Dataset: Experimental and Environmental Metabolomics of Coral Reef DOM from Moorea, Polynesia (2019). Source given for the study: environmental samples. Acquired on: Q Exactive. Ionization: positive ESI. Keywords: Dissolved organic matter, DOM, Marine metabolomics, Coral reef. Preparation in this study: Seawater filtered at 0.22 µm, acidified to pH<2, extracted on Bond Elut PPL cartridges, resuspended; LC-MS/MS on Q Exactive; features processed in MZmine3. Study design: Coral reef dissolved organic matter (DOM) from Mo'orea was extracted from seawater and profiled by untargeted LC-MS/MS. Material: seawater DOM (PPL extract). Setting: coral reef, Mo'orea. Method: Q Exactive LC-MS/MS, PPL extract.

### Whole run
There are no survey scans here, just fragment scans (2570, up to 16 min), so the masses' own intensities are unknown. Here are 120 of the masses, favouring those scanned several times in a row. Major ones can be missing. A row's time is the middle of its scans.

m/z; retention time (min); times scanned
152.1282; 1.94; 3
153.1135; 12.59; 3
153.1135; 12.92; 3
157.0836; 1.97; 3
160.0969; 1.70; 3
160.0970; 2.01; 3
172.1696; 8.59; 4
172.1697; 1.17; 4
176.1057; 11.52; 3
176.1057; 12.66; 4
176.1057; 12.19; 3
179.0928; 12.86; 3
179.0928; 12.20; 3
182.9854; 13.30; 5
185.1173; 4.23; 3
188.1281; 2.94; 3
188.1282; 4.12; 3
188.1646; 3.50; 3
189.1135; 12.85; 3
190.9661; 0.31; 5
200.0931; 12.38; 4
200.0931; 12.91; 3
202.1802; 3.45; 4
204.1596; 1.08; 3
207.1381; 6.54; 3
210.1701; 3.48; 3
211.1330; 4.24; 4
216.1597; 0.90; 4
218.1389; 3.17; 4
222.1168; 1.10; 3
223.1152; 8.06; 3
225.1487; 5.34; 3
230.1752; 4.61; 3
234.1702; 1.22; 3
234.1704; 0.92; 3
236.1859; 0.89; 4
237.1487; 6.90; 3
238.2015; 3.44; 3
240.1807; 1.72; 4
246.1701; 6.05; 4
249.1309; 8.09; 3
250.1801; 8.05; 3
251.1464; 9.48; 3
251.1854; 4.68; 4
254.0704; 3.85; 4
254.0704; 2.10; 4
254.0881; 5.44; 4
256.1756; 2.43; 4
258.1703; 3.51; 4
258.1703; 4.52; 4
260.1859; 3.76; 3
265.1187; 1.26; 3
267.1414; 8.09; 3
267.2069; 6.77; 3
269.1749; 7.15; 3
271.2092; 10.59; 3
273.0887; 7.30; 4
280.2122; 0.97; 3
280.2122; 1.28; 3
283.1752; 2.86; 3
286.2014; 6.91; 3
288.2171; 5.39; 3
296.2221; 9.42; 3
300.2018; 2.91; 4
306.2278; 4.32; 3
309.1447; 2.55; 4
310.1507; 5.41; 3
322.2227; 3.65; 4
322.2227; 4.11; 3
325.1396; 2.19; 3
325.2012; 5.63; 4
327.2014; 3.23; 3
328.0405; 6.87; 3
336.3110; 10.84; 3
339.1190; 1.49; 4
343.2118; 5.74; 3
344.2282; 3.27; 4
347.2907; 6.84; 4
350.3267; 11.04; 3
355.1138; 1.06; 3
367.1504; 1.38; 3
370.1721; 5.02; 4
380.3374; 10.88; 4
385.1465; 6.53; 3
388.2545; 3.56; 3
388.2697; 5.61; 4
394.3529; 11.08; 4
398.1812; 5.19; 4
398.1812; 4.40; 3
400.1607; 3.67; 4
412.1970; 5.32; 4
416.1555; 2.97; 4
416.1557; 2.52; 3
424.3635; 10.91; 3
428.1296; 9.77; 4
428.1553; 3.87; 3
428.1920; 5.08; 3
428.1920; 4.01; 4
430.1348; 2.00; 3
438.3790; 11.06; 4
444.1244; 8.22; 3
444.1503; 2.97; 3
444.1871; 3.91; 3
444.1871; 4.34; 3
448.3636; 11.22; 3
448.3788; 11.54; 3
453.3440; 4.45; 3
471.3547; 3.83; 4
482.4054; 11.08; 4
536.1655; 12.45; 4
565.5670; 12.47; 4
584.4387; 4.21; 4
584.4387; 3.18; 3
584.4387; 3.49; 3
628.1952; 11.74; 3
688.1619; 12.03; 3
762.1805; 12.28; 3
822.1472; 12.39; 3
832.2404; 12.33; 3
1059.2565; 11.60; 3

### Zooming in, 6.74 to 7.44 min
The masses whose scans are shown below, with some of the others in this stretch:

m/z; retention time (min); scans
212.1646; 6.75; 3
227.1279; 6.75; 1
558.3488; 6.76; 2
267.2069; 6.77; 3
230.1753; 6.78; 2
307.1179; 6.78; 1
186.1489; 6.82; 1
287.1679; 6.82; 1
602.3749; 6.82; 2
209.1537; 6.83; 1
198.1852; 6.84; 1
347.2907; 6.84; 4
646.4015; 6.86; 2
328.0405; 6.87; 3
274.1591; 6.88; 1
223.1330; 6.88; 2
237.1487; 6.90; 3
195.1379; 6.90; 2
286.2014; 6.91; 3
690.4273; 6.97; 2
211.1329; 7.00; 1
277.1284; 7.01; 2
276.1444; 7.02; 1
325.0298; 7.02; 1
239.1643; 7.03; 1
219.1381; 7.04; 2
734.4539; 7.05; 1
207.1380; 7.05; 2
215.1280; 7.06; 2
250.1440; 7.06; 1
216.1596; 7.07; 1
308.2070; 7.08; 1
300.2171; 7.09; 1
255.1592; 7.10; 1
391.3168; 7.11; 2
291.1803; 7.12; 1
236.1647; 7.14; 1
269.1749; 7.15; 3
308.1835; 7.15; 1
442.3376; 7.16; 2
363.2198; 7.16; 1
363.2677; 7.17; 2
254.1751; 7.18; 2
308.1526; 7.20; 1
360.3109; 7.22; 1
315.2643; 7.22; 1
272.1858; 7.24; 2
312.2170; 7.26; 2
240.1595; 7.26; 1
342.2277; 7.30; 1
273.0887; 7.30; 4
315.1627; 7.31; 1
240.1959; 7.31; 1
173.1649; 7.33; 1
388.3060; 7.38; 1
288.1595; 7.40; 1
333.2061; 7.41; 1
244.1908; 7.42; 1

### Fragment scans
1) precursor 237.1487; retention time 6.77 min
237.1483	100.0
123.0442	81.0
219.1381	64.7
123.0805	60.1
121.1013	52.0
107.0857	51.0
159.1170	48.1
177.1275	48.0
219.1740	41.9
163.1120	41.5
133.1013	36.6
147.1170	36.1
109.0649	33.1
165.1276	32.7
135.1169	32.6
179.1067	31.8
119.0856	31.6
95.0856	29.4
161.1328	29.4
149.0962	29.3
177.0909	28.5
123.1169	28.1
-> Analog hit: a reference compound | CC1=C(CCC(C)CC(=O)O)C2(C)CCCC(C)(C)C2C(=O)C1 | [M+H]+ | delta -84.0939 | -C6H12. That gives C14H20O3 ([M+H]+). The formula is firmer than the structure.
Assigned peaks: 95.0856 C7H11+; 107.0857 C8H11+; 109.0649 C7H9O+; 119.0856 C9H11+; 121.1013 C9H13+; 123.0805 C8H11O+; 123.1169 C9H15+; 133.1013 C10H13+; 135.1169 C10H15+; 147.1170 C11H15+ (loss of C3H6O3); 149.0962 C10H13O+ (loss of C4H8O2); 159.1170 C12H15+ (loss of C2H6O3); 161.1328 C12H17+ (loss of C2H4O3); 163.1120 C11H15O+ (loss of C3H6O2); 165.1276 C11H17O+ (loss of C3H4O2); 177.1275 C12H17O+ (loss of C2H4O2); 179.1067 C11H15O2+ (loss of C3H6O); 219.1381 C14H19O2+ (loss of H2O); 237.1483 precursor

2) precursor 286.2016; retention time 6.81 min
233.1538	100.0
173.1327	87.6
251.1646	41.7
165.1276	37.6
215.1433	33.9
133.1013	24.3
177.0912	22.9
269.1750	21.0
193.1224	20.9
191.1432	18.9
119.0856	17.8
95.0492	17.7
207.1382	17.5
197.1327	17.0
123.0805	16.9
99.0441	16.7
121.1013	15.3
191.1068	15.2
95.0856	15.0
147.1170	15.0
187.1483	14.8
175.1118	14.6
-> Composition C15H28NO4+; not identified further.
Assigned peaks: 95.0492 C6H7O+; 95.0856 C7H11+; 99.0441 C5H7O2+; 119.0856 C9H11+; 121.1013 C9H13+; 123.0805 C8H11O+; 133.1013 C10H13+; 147.1170 C11H15+; 165.1276 C11H17O+; 173.1327 C13H17+; 175.1118 C12H15O+; 187.1483 C14H19+; 191.1068 C12H15O2+; 191.1432 C13H19O+; 193.1224 C12H17O2+; 197.1327 C15H17+; 207.1382 C13H19O2+; 215.1433 C15H19O+; 233.1538 C15H21O2+ (loss of 2 H2O + NH3); 251.1646 C15H23O3+ (loss of H2O + NH3); 269.1750 C15H25O4+ (loss of NH3)

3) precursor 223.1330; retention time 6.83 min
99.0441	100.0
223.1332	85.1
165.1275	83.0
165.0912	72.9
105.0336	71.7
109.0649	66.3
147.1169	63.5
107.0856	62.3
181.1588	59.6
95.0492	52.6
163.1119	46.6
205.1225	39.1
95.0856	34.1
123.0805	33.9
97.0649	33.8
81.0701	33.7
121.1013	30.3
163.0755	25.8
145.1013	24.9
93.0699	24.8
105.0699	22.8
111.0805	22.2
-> Composition C13H19O3+; not identified further.
Assigned peaks: 81.0701 C6H9+; 93.0699 C7H9+; 95.0492 C6H7O+; 95.0856 C7H11+; 97.0649 C6H9O+; 99.0441 C5H7O2+; 105.0336 C7H5O+; 105.0699 C8H9+; 107.0856 C8H11+; 109.0649 C7H9O+; 111.0805 C7H11O+; 121.1013 C9H13+; 123.0805 C8H11O+; 145.1013 C11H13+ (loss of C2H6O3); 147.1169 C11H15+ (loss of C2H4O3); 163.0755 C10H11O2+ (loss of C3H8O); 163.1119 C11H15O+ (loss of C2H4O2); 165.0912 C10H13O2+ (loss of C3H6O); 165.1275 C11H17O+ (loss of C2H2O2); 205.1225 C13H17O2+ (loss of H2O); 223.1332 precursor

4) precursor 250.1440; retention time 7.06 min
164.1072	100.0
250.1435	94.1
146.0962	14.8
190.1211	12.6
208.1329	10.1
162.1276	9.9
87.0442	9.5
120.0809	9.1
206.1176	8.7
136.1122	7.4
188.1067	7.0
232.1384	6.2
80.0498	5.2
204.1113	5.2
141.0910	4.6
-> Composition C14H20NO3+; not identified further.
Assigned peaks: 80.0498 C5H6N+; 87.0442 C4H7O2+; 120.0809 C8H10N+; 136.1122 C9H14N+; 141.0910 C8H13O2+; 146.0962 C10H12N+; 162.1276 C11H16N+ (loss of C3H4O3); 164.1072 C10H14NO+ (loss of C4H6O2); 188.1067 C12H14NO+ (loss of C2H6O2); 206.1176 C12H16NO2+ (loss of C2H4O); 208.1329 C12H18NO2+ (loss of C2H2O); 250.1435 precursor

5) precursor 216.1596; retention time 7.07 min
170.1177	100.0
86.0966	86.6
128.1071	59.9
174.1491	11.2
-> Ethyl 3-(N-butylacetamido)propionate, CCCCN(CCC(=O)OCC)C(C)=O; C11H21NO3, [M+H]+. No standard was run. Class: Carboxylic acids and derivatives.
Candidates for C11H21NO3 [M+H]+, with the chance of each: Ethyl 3-(N-butylacetamido)propionate, CCCCN(CCC(=O)OCC)C(C)=O 95%; other 5%
Assigned peaks: 86.0966 C5H12N+; 128.1071 C7H14NO+ (loss of C4H8O2); 170.1177 C9H16NO2+ (loss of C2H6O); 174.1491 C9H20NO2+ (loss of C2H2O)

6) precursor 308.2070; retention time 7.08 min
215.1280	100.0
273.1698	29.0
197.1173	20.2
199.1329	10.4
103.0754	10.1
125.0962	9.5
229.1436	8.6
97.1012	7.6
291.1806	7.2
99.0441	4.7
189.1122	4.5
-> Likely formula C14H26O6 ([M+NH4]+, ion C14H30NO6+). Class: Hydroxy acids and derivatives.
Candidates for C14H26O6 [M+NH4]+, with the chance of each: COCCOCCOC(=O)CCCCCCCC(=O)O (in silico) 13%; other 87%
Assigned peaks: 97.1012 C7H13+; 99.0441 C5H7O2+; 103.0754 C5H11O2+; 125.0962 C8H13O+; 189.1122 C9H17O4+; 197.1173 C11H17O3+; 199.1329 C11H19O3+; 215.1280 C11H19O4+; 229.1436 C12H21O4+; 273.1698 C14H25O5+ (loss of H2O + NH3); 291.1806 C14H27O6+ (loss of NH3)

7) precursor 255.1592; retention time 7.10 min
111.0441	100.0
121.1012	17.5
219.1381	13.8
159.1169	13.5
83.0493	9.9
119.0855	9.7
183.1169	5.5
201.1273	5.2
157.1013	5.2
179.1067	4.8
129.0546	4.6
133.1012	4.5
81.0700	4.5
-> Composition C14H23O4+; not identified further.
Assigned peaks: 81.0700 C6H9+; 83.0493 C5H7O+; 111.0441 C6H7O2+; 119.0855 C9H11+; 121.1012 C9H13+; 129.0546 C6H9O3+; 133.1012 C10H13+; 157.1013 C12H13+; 159.1169 C12H15+; 179.1067 C11H15O2+ (loss of C3H8O2); 183.1169 C14H15+; 201.1273 C14H17O+ (loss of 3 H2O); 219.1381 C14H19O2+ (loss of 2 H2O)

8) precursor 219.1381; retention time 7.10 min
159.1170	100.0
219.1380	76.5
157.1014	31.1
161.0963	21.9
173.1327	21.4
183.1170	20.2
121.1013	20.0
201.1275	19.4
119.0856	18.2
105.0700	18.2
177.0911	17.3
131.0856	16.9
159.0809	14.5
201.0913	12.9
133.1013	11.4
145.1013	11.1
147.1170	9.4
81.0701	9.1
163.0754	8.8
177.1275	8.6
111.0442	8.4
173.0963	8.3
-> Composition C14H19O2+; not identified further.
Assigned peaks: 81.0701 C6H9+; 105.0700 C8H9+; 111.0442 C6H7O2+; 119.0856 C9H11+; 121.1013 C9H13+ (loss of C5H6O2); 131.0856 C10H11+ (loss of C4H8O2); 133.1013 C10H13+ (loss of C4H6O2); 145.1013 C11H13+ (loss of C3H6O2); 147.1170 C11H15+ (loss of C3H4O2); 157.1014 C12H13+ (loss of C2H6O2); 159.0809 C11H11O+ (loss of C3H8O); 159.1170 C12H15+ (loss of C2H4O2); 161.0963 C11H13O+ (loss of C3H6O); 163.0754 C10H11O2+ (loss of C4H8); 173.0963 C12H13O+ (loss of C2H6O); 173.1327 C13H17+ (loss of CH2O2); 177.0911 C11H13O2+ (loss of C3H6); 177.1275 C12H17O+ (loss of C2H2O); 183.1170 C14H15+ (loss of 2 H2O); 201.1275 C14H17O+ (loss of H2O); 219.1380 precursor

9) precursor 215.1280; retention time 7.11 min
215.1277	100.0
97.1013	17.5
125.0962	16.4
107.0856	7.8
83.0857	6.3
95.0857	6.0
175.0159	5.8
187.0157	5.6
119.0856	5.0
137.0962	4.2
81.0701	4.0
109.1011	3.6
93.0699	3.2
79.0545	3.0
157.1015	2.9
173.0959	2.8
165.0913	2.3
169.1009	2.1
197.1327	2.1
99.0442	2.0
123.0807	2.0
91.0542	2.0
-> Composition C11H19O4+; not identified further.
Assigned peaks: 79.0545 C6H7+; 81.0701 C6H9+; 83.0857 C6H11+; 91.0542 C7H7+; 93.0699 C7H9+; 95.0857 C7H11+; 97.1013 C7H13+; 99.0442 C5H7O2+; 107.0856 C8H11+; 109.1011 C8H13+; 119.0856 C9H11+; 123.0807 C8H11O+ (loss of C3H8O3); 125.0962 C8H13O+ (loss of C3H6O3); 137.0962 C9H13O+ (loss of C2H6O3); 165.0913 C10H13O2+; 215.1277 precursor

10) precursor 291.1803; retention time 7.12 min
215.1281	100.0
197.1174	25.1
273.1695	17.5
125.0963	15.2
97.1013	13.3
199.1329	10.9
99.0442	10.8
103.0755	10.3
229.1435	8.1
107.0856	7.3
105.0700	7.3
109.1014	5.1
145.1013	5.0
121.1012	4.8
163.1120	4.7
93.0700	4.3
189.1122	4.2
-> Comes out with scan 6, and the two masses fit one molecule, C14H26O6, as [M+NH4]+ there and [M+H]+ here. So this ion is probably C14H27O6+.
Candidates for C14H26O6 [M+H]+, with the chance of each: O=C(CCCCCCCC(=O)OCCCO)OCCO (in silico) 10%; COCCOCCOC(=O)CCCCCCCC(=O)O (in silico) 5%; other 85%
Assigned peaks: 93.0700 C7H9+; 97.1013 C7H13+; 99.0442 C5H7O2+; 103.0755 C5H11O2+; 105.0700 C8H9+; 107.0856 C8H11+; 109.1014 C8H13+; 121.1012 C9H13+; 125.0963 C8H13O+; 145.1013 C11H13+; 163.1120 C11H15O+; 189.1122 C9H17O4+; 197.1174 C11H17O3+; 199.1329 C11H19O3+ (loss of C3H8O3); 215.1281 C11H19O4+ (loss of C3H8O2); 229.1435 C12H21O4+ (loss of C2H6O2); 273.1695 C14H25O5+ (loss of H2O)

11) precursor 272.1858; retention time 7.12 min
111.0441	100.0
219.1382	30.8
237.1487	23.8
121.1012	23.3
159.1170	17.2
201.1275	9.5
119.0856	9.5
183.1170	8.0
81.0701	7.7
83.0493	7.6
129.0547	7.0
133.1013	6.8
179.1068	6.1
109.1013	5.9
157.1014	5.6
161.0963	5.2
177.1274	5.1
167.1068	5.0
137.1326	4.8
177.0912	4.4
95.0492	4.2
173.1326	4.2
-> Composition C14H26NO4+; not identified further.
Assigned peaks: 81.0701 C6H9+; 83.0493 C5H7O+; 95.0492 C6H7O+; 109.1013 C8H13+; 111.0441 C6H7O2+; 119.0856 C9H11+; 121.1012 C9H13+; 129.0547 C6H9O3+; 133.1013 C10H13+; 137.1326 C10H17+; 157.1014 C12H13+; 159.1170 C12H15+; 161.0963 C11H13O+; 167.1068 C10H15O2+; 173.1326 C13H17+; 177.0912 C11H13O2+; 177.1274 C12H17O+; 179.1068 C11H15O2+; 183.1170 C14H15+; 201.1275 C14H17O+; 219.1382 C14H19O2+ (loss of 2 H2O + NH3); 237.1487 C14H21O3+ (loss of H2O + NH3)

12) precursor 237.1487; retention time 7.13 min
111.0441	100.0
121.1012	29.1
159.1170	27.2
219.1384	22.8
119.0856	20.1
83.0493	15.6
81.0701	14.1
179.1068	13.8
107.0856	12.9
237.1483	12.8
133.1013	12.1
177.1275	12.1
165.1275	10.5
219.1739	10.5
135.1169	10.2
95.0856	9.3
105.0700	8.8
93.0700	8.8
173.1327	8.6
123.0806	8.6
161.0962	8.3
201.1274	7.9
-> Composition C14H21O3+; not identified further. Possibly formed in the source.
Assigned peaks: 81.0701 C6H9+; 83.0493 C5H7O+; 93.0700 C7H9+; 95.0856 C7H11+; 105.0700 C8H9+; 107.0856 C8H11+; 111.0441 C6H7O2+; 119.0856 C9H11+; 121.1012 C9H13+; 123.0806 C8H11O+; 133.1013 C10H13+; 135.1169 C10H15+; 159.1170 C12H15+ (loss of C2H6O3); 161.0962 C11H13O+ (loss of C3H8O2); 165.1275 C11H17O+ (loss of C3H4O2); 173.1327 C13H17+ (loss of CH2O2 + H2O); 177.1275 C12H17O+ (loss of C2H4O2); 179.1068 C11H15O2+ (loss of C3H6O); 201.1274 C14H17O+ (loss of 2 H2O); 219.1384 C14H19O2+ (loss of H2O); 237.1483 precursor

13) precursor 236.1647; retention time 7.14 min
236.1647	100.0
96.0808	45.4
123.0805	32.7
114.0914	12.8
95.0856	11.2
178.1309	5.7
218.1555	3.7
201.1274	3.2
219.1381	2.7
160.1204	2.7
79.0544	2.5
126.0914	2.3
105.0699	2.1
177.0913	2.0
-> Composition C14H22NO2+; not identified further.
Assigned peaks: 79.0544 C6H7+; 95.0856 C7H11+; 96.0808 C6H10N+; 105.0699 C8H9+; 114.0914 C6H12NO+; 123.0805 C8H11O+; 126.0914 C7H12NO+; 177.0913 C11H13O2+ (loss of C3H9N); 201.1274 C14H17O+ (loss of H2O + NH3); 219.1381 C14H19O2+ (loss of NH3); 236.1647 precursor

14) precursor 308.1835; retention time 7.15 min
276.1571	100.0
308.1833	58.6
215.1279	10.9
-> Composition C15H27NNaO4+; not identified further. Another ion of the same compound would help confirm this.
Assigned peaks: 215.1279 C11H19O4+ (loss of C4H8NNa); 276.1571 C14H23NNaO3+ (loss of CH4O); 308.1833 precursor

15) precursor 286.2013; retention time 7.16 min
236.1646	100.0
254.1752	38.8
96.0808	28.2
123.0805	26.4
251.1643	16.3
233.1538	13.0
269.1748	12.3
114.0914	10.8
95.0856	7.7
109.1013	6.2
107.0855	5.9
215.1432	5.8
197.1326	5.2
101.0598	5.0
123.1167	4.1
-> Composition C15H28NO4+; not identified further.
Assigned peaks: 95.0856 C7H11+; 101.0598 C5H9O2+; 107.0855 C8H11+; 109.1013 C8H13+; 123.0805 C8H11O+; 123.1167 C9H15+; 197.1326 C15H17+; 215.1432 C15H19O+; 233.1538 C15H21O2+ (loss of 2 H2O + NH3); 236.1646 C14H22NO2+; 251.1643 C15H23O3+ (loss of H2O + NH3); 254.1752 C14H24NO3+ (loss of CH4O); 269.1748 C15H25O4+ (loss of NH3)

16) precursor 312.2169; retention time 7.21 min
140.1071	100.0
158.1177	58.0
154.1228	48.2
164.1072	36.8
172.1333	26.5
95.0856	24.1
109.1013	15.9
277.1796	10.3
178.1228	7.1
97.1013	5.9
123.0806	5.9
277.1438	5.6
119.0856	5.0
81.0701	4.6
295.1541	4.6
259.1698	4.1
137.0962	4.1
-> Composition C17H30NO4+; not identified further.
Assigned peaks: 81.0701 C6H9+; 95.0856 C7H11+; 97.1013 C7H13+; 109.1013 C8H13+; 119.0856 C9H11+; 123.0806 C8H11O+; 137.0962 C9H13O+; 140.1071 C8H14NO+; 154.1228 C9H16NO+; 158.1177 C8H16NO2+; 164.1072 C10H14NO+; 172.1333 C9H18NO2+; 178.1228 C11H16NO+; 259.1698 C17H23O2+ (loss of 2 H2O + NH3); 277.1796 C17H25O3+ (loss of H2O + NH3)

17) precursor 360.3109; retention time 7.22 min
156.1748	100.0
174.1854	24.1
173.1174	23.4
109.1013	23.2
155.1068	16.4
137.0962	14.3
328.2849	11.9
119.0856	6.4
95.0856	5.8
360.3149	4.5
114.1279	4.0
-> Composition C20H42NO4+; not identified further. Class: Fatty Acyls.
Assigned peaks: 95.0856 C7H11+; 109.1013 C8H13+; 114.1279 C7H16N+; 119.0856 C9H11+; 137.0962 C9H13O+; 155.1068 C9H15O2+; 156.1748 C10H22N+; 173.1174 C9H17O3+; 174.1854 C10H24NO+; 328.2849 C19H38NO3+ (loss of CH4O); 360.3149 precursor

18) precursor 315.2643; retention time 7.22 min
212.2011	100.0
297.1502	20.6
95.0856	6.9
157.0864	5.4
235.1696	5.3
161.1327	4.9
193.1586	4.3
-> Composition C17H35N2O3+; not identified further.
Candidates for C17H34N2O3 [M+H]+, with the chance of each: 2-[3-(decanoylamino)propyl-dimethylazaniumyl]acetate, CCCCCCCCCC(=O)NCCC[N+](C)(C)CC(=O)[O-] 25%; other 75%
Assigned peaks: 95.0856 C7H11+; 157.0864 C8H13O3+; 161.1327 C12H17+; 212.2011 C13H26NO+

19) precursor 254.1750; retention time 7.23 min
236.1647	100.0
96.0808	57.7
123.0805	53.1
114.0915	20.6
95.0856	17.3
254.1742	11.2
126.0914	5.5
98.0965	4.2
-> Composition C14H24NO3+; not identified further.
Assigned peaks: 95.0856 C7H11+; 96.0808 C6H10N+; 98.0965 C6H12N+; 114.0915 C6H12NO+; 123.0805 C8H11O+; 126.0914 C7H12NO+; 236.1647 C14H22NO2+ (loss of H2O); 254.1742 precursor

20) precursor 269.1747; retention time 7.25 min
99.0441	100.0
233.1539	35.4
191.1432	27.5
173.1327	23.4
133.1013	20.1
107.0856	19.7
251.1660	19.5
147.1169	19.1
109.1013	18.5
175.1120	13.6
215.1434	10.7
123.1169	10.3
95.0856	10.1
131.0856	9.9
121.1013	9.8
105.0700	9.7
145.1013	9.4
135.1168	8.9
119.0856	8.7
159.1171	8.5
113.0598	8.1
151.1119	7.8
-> Composition C15H25O4+; not identified further.
Assigned peaks: 95.0856 C7H11+; 99.0441 C5H7O2+; 105.0700 C8H9+; 107.0856 C8H11+; 109.1013 C8H13+; 113.0598 C6H9O2+; 119.0856 C9H11+; 121.1013 C9H13+; 123.1169 C9H15+; 131.0856 C10H11+; 133.1013 C10H13+; 135.1168 C10H15+; 145.1013 C11H13+; 147.1169 C11H15+; 151.1119 C10H15O+; 159.1171 C12H15+; 173.1327 C13H17+; 175.1120 C12H15O+; 191.1432 C13H19O+ (loss of C2H6O3); 215.1434 C15H19O+ (loss of 3 H2O); 233.1539 C15H21O2+ (loss of 2 H2O)

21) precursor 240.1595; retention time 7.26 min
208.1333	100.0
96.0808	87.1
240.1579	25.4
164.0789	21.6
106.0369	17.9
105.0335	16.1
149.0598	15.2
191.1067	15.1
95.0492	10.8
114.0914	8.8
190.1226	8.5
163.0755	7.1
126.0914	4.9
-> Composition C13H22NO3+; not identified further.
Assigned peaks: 95.0492 C6H7O+; 96.0808 C6H10N+; 105.0335 C7H5O+; 114.0914 C6H12NO+; 126.0914 C7H12NO+; 163.0755 C10H11O2+; 190.1226 C12H16NO+; 191.1067 C12H15O2+; 208.1333 C12H18NO2+ (loss of CH4O); 240.1579 precursor

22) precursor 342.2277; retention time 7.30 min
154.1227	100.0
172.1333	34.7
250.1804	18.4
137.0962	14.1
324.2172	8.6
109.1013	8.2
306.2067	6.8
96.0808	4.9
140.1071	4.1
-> Likely formula C18H31NO5 ([M+H]+, ion C18H32NO5+).
Candidates for C18H31NO5 [M+H]+, with the chance of each: O=C(O)CCCCCCCC(=O)NCC1(CC(=O)O)CCCCC1 (in silico) 12%; other 88%
Assigned peaks: 96.0808 C6H10N+; 109.1013 C8H13+; 137.0962 C9H13O+; 140.1071 C8H14NO+; 154.1227 C9H16NO+; 172.1333 C9H18NO2+; 250.1804 C15H24NO2+ (loss of C3H8O3); 306.2067 C18H28NO3+ (loss of 2 H2O); 324.2172 C18H30NO4+ (loss of H2O)

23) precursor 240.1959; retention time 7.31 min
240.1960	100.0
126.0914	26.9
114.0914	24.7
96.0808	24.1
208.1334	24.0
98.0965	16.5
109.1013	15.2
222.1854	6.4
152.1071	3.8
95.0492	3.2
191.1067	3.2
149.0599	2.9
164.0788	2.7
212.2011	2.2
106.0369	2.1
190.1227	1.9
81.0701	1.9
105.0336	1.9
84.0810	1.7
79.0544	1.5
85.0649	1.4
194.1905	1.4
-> Composition C14H26NO2+; not identified further.
Assigned peaks: 79.0544 C6H7+; 81.0701 C6H9+; 84.0810 C5H10N+; 85.0649 C5H9O+; 95.0492 C6H7O+; 96.0808 C6H10N+; 98.0965 C6H12N+; 105.0336 C7H5O+; 109.1013 C8H13+; 114.0914 C6H12NO+; 126.0914 C7H12NO+; 152.1071 C9H14NO+ (loss of C5H12O); 194.1905 C13H24N+ (loss of CH2O2); 212.2011 C13H26NO+ (loss of CO); 222.1854 C14H24NO+ (loss of H2O); 240.1960 precursor

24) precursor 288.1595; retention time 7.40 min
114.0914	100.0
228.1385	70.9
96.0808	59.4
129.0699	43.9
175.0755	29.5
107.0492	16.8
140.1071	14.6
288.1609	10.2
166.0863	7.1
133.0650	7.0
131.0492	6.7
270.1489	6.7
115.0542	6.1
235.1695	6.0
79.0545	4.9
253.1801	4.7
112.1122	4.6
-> Composition C17H22NO3+; not identified further.
Assigned peaks: 79.0545 C6H7+; 96.0808 C6H10N+; 107.0492 C7H7O+; 112.1122 C7H14N+; 114.0914 C6H12NO+; 115.0542 C9H7+; 129.0699 C10H9+; 131.0492 C9H7O+; 133.0650 C9H9O+; 140.1071 C8H14NO+; 166.0863 C9H12NO2+; 175.0755 C11H11O2+; 228.1385 C15H18NO+ (loss of C2H4O2); 270.1489 C17H20NO2+ (loss of H2O); 288.1609 precursor

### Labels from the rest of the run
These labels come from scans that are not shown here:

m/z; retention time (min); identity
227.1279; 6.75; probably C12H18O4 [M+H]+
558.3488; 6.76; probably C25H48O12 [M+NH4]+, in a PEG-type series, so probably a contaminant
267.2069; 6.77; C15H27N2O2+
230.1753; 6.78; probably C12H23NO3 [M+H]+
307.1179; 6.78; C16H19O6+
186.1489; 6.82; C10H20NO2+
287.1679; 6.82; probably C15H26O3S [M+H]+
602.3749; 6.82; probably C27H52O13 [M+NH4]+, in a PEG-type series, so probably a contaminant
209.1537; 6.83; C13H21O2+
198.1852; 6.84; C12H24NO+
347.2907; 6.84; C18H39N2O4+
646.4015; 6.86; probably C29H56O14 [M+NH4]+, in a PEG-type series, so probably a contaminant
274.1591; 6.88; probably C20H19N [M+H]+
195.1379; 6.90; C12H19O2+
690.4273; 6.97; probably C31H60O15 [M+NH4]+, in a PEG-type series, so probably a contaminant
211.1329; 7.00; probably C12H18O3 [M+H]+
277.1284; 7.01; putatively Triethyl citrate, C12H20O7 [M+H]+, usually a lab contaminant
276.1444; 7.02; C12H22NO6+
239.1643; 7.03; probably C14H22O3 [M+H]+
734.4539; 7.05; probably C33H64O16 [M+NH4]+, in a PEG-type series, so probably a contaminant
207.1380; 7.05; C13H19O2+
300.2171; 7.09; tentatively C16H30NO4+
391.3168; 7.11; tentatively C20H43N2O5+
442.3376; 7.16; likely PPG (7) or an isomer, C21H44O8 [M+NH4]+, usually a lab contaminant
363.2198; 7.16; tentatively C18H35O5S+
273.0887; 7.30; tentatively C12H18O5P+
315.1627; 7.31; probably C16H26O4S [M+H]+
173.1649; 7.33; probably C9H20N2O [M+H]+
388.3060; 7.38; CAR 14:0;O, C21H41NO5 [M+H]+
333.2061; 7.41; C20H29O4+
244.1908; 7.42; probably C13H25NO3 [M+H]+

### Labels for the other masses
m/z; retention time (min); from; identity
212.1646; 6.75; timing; probably [M+H-H2O]+ of the molecule that gives 230.1753 (C12H23NO3)
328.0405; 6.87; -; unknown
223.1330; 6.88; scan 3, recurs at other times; C13H19O3+ (perhaps background, or a peak's tail)
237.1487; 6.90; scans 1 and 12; probably C14H20O3 [M+H]+
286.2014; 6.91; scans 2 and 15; C15H28NO4+
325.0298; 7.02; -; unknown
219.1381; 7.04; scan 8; C14H19O2+
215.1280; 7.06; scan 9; C11H19O4+
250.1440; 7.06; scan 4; C14H20NO3+
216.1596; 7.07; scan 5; Ethyl 3-(N-butylacetamido)propionate, C11H21NO3 [M+H]+
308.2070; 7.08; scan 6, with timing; probably [M+NH4]+ of the molecule that gives 291.1803 (C14H26O6)
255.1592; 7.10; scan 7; C14H23O4+
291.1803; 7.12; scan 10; probably C14H26O6 [M+H]+
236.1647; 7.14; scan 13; C14H22NO2+
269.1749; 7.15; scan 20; C15H25O4+
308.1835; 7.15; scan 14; probably C15H27NNaO4+
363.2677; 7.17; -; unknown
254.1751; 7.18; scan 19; C14H24NO3+
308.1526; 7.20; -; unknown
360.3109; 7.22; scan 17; C20H42NO4+
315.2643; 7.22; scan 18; C17H35N2O3+
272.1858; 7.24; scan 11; C14H26NO4+
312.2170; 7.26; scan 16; C17H30NO4+
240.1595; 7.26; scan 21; C13H22NO3+
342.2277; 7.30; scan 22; probably C18H31NO5 [M+H]+
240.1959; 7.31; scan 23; C14H26NO2+
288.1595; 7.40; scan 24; C17H22NO3+

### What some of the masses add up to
- At 6.78 min, 2 masses probably come from one molecule, C12H23NO3: 230.1753 [M+H]+ and 212.1646 [M+H-H2O]+.
- At 7.12 min, 2 masses probably come from one molecule, C14H26O6: 291.1803 [M+H]+ and 308.2070 [M+NH4]+.